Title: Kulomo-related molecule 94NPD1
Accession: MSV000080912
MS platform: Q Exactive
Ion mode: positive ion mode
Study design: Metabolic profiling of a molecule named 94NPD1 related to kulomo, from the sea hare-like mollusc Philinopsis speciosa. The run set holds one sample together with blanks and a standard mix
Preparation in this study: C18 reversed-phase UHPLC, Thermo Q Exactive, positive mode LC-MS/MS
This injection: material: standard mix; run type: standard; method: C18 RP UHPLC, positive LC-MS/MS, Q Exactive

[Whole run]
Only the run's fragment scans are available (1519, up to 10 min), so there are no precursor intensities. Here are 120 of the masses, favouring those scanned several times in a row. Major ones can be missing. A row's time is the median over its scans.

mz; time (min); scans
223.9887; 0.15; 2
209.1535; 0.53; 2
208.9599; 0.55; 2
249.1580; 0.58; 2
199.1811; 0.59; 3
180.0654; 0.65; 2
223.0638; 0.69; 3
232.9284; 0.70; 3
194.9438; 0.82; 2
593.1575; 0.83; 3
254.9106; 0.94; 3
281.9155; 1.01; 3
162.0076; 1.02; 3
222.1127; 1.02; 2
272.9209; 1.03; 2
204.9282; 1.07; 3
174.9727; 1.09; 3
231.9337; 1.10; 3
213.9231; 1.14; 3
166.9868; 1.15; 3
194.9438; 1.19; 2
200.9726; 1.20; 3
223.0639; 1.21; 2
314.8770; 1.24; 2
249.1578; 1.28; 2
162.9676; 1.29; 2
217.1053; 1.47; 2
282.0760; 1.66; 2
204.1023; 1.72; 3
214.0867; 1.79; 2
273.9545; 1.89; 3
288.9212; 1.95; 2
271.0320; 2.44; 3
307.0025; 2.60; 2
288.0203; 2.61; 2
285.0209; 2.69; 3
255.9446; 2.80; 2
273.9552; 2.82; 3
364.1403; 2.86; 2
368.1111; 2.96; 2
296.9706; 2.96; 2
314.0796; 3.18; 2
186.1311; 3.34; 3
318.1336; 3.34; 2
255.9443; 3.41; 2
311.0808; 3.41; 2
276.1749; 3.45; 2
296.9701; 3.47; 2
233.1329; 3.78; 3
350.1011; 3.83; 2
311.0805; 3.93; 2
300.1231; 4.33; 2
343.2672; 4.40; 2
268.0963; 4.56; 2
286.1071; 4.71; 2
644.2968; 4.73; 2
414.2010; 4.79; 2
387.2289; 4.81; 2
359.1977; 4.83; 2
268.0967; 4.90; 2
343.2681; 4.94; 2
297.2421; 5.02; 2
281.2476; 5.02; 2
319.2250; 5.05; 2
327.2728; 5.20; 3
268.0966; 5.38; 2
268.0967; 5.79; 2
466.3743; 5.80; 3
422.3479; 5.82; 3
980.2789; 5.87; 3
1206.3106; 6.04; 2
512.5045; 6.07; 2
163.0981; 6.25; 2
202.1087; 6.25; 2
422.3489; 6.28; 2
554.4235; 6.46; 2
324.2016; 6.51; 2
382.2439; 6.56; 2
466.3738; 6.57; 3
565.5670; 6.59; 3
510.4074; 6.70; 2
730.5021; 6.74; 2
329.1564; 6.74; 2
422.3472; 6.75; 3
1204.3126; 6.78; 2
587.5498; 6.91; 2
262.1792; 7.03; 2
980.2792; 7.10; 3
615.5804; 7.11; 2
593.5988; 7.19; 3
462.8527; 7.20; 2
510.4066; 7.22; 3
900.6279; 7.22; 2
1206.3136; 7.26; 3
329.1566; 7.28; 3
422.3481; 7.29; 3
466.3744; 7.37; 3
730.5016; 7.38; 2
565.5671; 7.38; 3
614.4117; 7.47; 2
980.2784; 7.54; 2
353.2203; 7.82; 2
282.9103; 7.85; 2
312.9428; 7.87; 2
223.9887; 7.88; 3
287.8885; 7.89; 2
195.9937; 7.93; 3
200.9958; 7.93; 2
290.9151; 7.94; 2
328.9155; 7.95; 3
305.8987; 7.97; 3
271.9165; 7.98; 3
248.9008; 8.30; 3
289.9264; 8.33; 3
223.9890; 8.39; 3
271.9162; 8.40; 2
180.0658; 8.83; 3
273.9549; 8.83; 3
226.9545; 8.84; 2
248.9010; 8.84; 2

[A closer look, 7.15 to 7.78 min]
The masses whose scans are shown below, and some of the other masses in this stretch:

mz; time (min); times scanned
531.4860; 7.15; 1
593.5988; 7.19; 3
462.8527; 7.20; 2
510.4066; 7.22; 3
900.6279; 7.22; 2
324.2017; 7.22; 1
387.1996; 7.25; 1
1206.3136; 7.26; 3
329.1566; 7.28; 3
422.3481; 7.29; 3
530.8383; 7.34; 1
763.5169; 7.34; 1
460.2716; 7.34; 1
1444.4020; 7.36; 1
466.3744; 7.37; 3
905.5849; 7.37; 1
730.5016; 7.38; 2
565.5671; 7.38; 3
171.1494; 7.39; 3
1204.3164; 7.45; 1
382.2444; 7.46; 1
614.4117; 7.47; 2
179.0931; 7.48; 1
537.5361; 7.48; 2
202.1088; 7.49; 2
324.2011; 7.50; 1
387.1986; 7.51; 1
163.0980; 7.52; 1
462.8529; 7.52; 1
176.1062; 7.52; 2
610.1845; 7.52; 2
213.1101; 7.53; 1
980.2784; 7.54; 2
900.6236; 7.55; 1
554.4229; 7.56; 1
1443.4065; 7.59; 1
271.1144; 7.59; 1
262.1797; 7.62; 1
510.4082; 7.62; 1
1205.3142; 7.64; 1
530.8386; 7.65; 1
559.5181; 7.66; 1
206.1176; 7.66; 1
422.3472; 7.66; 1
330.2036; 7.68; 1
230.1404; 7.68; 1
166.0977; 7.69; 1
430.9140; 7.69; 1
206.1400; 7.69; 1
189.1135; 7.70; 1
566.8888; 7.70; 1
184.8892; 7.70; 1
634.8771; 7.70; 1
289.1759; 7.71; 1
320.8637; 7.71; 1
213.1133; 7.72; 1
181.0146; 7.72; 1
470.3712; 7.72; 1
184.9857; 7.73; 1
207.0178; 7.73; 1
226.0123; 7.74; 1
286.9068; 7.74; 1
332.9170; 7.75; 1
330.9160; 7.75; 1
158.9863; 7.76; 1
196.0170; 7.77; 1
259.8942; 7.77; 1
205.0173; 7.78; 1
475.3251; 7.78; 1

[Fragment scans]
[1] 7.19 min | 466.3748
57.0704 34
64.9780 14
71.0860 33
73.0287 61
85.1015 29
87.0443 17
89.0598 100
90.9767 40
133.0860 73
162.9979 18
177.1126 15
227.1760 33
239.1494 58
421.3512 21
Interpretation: Likely formula C24H48O7 ([M+NH4]+, ion C24H52NO7+). Confidence 0.87. Class: Carboxylic acids and derivatives.
Peak formulas, by exact mass:
421.3512 C23H49O6+ (CH3NO lost)
239.1494 C10H23O6+
87.0443 C4H7O2+
85.1015 C6H13+
73.0287 C3H5O2+
71.0860 C5H11+
57.0704 C4H9+
Structure candidates for C24H48O7 [M+NH4]+, most likely first:
CCCCCCCCCCCCCC(=O)OCCOCCOCCOCCOCCO 0.07
CCCCCCCCCCCCCOCCOCCOCCOCCOCCOC=O (in silico) 0.07
CCCCCCCCCCCCOCCOCCOCCOCCOCCOC(C)=O 0.04
none of these 0.82

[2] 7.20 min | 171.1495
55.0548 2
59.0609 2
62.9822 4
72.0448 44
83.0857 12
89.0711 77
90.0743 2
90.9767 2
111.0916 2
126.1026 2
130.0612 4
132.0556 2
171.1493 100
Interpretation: Likely formula C9H18N2O ([M+H]+, ion C9H19N2O+). Confidence 0.89.
Peak formulas, by exact mass:
171.1493 precursor
89.0711 C3H9N2O+ (C6H10 lost)
83.0857 C6H11+ (C3H8N2O lost)
72.0448 C3H6NO+ (C6H13N lost)
Structure candidates for C9H18N2O [M+H]+, most likely first:
3-Cyclohexyl-1,1-dimethylurea, CN(C)C(=O)NC1CCCCC1 0.28
none of these 0.72

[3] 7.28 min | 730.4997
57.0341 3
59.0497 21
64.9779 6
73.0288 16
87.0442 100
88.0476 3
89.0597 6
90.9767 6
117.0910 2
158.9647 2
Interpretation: Ion formula probably C35H72NO14+. Confidence 0.64.
Peak formulas, by exact mass:
89.0597 C4H9O2+
87.0442 C4H7O2+
73.0288 C3H5O2+
59.0497 C3H7O+

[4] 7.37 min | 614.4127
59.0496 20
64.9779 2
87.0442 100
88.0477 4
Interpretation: Ion formula probably C29H60NO12+. Confidence 0.52.
Peak formulas, by exact mass:
87.0442 C4H7O2+
59.0496 C3H7O+

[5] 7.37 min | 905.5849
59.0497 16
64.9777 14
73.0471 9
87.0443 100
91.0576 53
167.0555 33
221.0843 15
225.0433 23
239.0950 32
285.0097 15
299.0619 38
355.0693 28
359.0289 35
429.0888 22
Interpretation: Small ions: 87.0443 C4H7O2+, 59.0497 C3H7O+.

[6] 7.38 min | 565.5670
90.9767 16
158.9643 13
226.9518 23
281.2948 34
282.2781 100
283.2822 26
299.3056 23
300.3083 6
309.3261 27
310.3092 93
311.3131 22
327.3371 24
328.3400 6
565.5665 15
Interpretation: [M+H]+ of C36H72N2O2; probably N-[2-(hexadecanoylamino)ethyl]octadecanamide, CCCCCCCCCCCCCCCCCC(=O)NCCNC(=O)CCCCCCCCCCCCCCC or a near isomer. Confidence 0.72.
Peak formulas, by exact mass:
565.5665 precursor
327.3371 C20H43N2O+
310.3092 C20H40NO+
309.3261 C20H41N2+
299.3056 C18H39N2O+
282.2781 C18H36NO+
281.2948 C18H37N2+

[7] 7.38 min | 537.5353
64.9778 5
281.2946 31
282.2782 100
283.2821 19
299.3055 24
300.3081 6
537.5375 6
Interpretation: Tentatively N-[2-(hexadecanoylamino)ethyl]hexadecanamide, CCCCCCCCCCCCCCCC(=O)NCCNC(=O)CCCCCCCCCCCCCCC or a related isomer (C34H68N2O2, [M+H]+). Confidence 0.68. Class: Fatty Acyls.
Peak formulas, by exact mass:
537.5375 precursor
299.3055 C18H39N2O+
282.2782 C18H36NO+
281.2946 C18H37N2+

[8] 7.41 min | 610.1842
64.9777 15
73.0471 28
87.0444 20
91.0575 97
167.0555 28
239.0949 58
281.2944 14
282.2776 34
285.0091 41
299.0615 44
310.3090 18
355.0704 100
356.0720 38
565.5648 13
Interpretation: Reads as siloxane background ion. Confidence 0.95.

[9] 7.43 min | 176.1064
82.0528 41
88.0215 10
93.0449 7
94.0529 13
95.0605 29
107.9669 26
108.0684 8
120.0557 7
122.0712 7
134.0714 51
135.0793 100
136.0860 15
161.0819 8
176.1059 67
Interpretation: Ion formula probably C11H14NO+. The call may need more than this one scan.

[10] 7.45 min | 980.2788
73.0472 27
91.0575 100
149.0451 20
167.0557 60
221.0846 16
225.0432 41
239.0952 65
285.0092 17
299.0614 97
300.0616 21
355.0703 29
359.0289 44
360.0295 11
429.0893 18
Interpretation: Reads as siloxane background ion. Confidence 0.95.

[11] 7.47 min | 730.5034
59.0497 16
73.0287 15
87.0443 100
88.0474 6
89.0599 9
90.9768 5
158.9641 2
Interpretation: Small ions: 89.0599 C4H9O2+, 87.0443 C4H7O2+, 73.0287 C3H5O2+, 59.0497 C3H7O+.

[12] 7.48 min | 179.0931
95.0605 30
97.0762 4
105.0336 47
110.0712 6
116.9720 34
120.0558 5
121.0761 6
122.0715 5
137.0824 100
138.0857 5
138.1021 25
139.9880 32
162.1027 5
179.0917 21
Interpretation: Likely formula C8H10N4O ([M+H]+, ion C8H11N4O+). Confidence 0.80.
Peak formulas, by exact mass:
179.0917 precursor
137.0824 C6H9N4+ (C2H2O lost)
122.0715 C6H8N3+ (C2H3NO lost)
121.0761 C7H9N2+ (CH2N2O lost)
120.0558 C6H6N3+ (C2H5NO lost)
110.0712 C5H8N3+ (C3H3NO lost)
97.0762 C5H9N2+ (C3H2N2O lost)
95.0605 C5H7N2+ (C3H4N2O lost)

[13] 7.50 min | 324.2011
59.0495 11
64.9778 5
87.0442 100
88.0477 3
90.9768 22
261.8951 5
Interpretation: Candidate ion formulas, none certain: C14H30NO7+ 0.28. Small ions: 87.0442 C4H7O2+, 59.0495 C3H7O+.

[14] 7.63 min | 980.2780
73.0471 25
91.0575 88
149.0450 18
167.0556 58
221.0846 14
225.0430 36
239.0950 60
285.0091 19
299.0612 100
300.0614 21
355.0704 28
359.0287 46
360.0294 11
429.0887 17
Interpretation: Reads as siloxane background ion. Confidence 0.95.

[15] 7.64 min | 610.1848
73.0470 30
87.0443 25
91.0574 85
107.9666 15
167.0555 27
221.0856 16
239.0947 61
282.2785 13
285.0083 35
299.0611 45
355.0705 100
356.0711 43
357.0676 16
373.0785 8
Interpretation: Reads as siloxane background ion. Confidence 0.95.

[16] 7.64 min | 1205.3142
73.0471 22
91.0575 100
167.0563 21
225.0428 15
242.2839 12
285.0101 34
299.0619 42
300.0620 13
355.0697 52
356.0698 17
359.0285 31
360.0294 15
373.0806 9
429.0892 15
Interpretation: Reads as siloxane background ion. Confidence 0.95.

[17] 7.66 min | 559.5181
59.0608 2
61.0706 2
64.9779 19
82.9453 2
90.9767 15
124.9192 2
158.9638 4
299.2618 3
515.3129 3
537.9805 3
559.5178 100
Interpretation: Reads as inorganic or metal-containing ion. Confidence 0.65.

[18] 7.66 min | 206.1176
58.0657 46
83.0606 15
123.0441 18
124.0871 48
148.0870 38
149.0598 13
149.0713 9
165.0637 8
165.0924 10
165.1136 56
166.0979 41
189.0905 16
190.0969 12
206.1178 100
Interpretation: Ion formula probably C12H16NO2+. The call may need more than this one scan.

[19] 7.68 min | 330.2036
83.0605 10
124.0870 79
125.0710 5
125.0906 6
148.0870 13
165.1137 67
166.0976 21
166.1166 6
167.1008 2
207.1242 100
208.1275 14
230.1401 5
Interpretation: Candidate ion formulas, none certain: C16H24N7O+ 0.09. Small ions: 83.0605 C4H7N2+.

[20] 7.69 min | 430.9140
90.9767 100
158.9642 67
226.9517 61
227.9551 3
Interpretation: Reads as salt cluster ion. Confidence 0.84.

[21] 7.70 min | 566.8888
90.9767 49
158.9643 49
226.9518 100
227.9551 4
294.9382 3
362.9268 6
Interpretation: Reads as salt cluster ion. Confidence 0.80.

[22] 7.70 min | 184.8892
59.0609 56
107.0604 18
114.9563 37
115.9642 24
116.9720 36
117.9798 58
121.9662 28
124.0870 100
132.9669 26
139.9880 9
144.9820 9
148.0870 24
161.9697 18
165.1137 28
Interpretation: Reads as inorganic or metal-containing ion. Confidence 0.80.

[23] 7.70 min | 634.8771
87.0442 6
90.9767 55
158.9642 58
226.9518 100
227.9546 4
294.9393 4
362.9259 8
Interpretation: Reads as salt cluster ion. Confidence 0.80.

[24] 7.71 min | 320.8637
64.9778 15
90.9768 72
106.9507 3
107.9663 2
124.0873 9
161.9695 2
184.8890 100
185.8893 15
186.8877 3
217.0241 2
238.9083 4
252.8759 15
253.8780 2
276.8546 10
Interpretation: Reads as inorganic or metal-containing ion. Confidence 0.80.

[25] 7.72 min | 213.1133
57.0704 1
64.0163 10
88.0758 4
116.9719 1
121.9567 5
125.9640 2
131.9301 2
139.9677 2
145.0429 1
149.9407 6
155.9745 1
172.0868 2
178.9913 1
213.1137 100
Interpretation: Ion formula probably C12H13N4+. Another ion of the same compound would help confirm this.

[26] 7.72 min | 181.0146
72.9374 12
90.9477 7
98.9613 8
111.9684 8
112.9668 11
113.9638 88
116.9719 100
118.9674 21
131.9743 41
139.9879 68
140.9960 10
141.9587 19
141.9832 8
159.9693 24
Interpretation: Reads as inorganic or metal-containing ion. Confidence 0.80.

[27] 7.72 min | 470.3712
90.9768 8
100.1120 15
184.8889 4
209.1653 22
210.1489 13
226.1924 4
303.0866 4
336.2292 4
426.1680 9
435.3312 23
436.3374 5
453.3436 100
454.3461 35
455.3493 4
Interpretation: Tentatively O=C1CCCCC(=O)NCCCCCCNC(=O)CCCCC(=O)NCCCCCCN1 or a related isomer (C24H44N4O4, [M+NH4]+). Confidence 0.51.
Peak formulas, by exact mass:
453.3436 C24H45N4O4+ (NH3 lost)
435.3312 C24H43N4O3+ (H2O + NH3 lost)
226.1924 C12H24N3O+
210.1489 C12H20NO2+
209.1653 C12H21N2O+
100.1120 C6H14N+
Structure candidates for C24H44N4O4 [M+NH4]+, most likely first:
O=C1CCCCC(=O)NCCCCCCNC(=O)CCCCC(=O)NCCCCCCN1 0.37
none of these 0.63

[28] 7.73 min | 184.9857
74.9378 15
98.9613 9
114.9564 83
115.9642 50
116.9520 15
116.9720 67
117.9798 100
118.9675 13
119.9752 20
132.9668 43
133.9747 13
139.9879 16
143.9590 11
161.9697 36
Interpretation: Reads as inorganic or metal-containing ion. Confidence 0.80.

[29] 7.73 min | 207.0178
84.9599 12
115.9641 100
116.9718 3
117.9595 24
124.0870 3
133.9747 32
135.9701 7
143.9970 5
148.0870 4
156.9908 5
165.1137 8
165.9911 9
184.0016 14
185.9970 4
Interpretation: Reads as inorganic or metal-containing ion. Confidence 0.80.

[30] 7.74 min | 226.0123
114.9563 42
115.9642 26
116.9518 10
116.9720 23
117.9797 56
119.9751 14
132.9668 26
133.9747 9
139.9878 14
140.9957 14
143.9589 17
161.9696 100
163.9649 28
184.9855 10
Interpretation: Reads as inorganic or metal-containing ion. Confidence 0.80.

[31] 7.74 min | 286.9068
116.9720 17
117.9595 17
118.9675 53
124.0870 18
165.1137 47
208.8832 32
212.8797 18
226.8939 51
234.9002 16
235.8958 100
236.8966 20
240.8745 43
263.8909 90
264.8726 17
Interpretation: Reads as inorganic or metal-containing ion. Confidence 0.80.

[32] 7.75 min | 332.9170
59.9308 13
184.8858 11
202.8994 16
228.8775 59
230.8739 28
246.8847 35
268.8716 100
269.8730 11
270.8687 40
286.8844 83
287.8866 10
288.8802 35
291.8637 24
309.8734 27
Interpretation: Reads as inorganic or metal-containing ion. Confidence 0.80.

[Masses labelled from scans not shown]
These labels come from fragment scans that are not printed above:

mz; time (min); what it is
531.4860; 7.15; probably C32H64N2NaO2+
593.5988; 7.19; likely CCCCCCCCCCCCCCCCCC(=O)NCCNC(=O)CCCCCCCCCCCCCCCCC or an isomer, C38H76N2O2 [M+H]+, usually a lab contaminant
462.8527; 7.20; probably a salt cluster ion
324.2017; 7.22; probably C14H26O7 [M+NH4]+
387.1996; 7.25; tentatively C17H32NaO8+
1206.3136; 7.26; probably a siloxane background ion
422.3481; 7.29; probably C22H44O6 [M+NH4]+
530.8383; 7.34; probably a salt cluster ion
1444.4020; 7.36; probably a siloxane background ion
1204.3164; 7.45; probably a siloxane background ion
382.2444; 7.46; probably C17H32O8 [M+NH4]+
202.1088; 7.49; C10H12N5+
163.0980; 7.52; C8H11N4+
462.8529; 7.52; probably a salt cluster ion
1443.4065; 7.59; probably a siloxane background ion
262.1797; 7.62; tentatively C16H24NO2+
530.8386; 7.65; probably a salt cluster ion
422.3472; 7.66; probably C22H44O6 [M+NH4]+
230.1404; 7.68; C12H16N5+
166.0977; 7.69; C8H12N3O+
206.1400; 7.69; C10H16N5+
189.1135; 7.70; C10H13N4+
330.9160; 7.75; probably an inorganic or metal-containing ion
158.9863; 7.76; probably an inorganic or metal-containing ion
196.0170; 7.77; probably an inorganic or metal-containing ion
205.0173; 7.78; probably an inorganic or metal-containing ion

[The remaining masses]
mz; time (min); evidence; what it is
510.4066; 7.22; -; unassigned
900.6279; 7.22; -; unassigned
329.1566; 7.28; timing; probably [M+Na]+ of the molecule that gives 324.2017 (C14H26O7)
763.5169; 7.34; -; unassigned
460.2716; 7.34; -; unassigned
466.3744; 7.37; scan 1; probably C24H48O7 [M+NH4]+
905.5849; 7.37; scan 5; unassigned
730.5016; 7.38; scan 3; tentatively C35H72NO14+
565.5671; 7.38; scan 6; likely N-[2-(hexadecanoylamino)ethyl]octadecanamide or an isomer, C36H72N2O2 [M+H]+, usually a lab contaminant
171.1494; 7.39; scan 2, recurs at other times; probably C9H18N2O [M+H]+ (perhaps background, or a peak's tail)
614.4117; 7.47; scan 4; tentatively C29H60NO12+
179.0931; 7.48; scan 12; probably C8H10N4O [M+H]+
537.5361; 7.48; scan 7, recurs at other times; tentatively N-[2-(hexadecanoylamino)ethyl]hexadecanamide or an isomer, C34H68N2O2 [M+H]+, usually a lab contaminant (perhaps background, or a peak's tail)
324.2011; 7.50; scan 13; unassigned
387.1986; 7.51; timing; probably [M+Na]+ of the molecule that gives 382.2444 (C17H32O8)
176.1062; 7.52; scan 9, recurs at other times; tentatively C11H14NO+ (perhaps background, or a peak's tail)
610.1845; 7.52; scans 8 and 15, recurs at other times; probably a siloxane background ion (perhaps background, or a peak's tail)
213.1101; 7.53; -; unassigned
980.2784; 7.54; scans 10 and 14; probably a siloxane background ion
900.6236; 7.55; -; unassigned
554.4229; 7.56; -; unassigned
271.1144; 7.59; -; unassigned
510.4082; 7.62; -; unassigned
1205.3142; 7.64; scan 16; probably a siloxane background ion
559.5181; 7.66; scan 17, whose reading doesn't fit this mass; unassigned
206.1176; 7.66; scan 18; tentatively C12H16NO2+
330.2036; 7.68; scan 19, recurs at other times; unassigned (perhaps background, or a peak's tail)
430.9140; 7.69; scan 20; probably a salt cluster ion
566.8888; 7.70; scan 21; probably a salt cluster ion
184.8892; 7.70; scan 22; probably an inorganic or metal-containing ion
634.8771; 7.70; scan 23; probably a salt cluster ion
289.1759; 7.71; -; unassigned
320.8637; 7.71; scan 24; probably an inorganic or metal-containing ion
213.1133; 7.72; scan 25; tentatively C12H13N4+
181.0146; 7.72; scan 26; probably an inorganic or metal-containing ion
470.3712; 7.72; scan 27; tentatively O=C1CCCCC(=O)NCCCCCCNC(=O)CCCCC(=O)NCCCCCCN1 or an isomer, C24H44N4O4 [M+NH4]+, usually a lab contaminant
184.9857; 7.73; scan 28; probably an inorganic or metal-containing ion
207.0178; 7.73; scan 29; probably an inorganic or metal-containing ion
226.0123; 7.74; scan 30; probably an inorganic or metal-containing ion
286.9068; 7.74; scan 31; probably an inorganic or metal-containing ion
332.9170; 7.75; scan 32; probably an inorganic or metal-containing ion
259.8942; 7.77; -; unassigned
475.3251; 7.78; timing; probably [M+Na]+ of the molecule that gives 470.3712 (tentatively O=C1CCCCC(=O)NCCCCCCNC(=O)CCCCC(=O)NCCCCCCN1 or an isomer), usually a lab contaminant

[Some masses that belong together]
- At 7.22 min, 2 masses probably come from one molecule, C14H26O7: 324.2017 [M+NH4]+ and 329.1566 [M+Na]+.
- At 7.46 min, 2 masses probably come from one molecule, C17H32O8: 382.2444 [M+NH4]+ and 387.1986 [M+Na]+.
- At 7.72 min, 2 masses probably come from one molecule, tentatively O=C1CCCCC(=O)NCCCCCCNC(=O)CCCCC(=O)NCCCCCCN1 or an isomer (C24H44N4O4), usually a lab contaminant: 470.3712 [M+NH4]+ and 475.3251 [M+Na]+.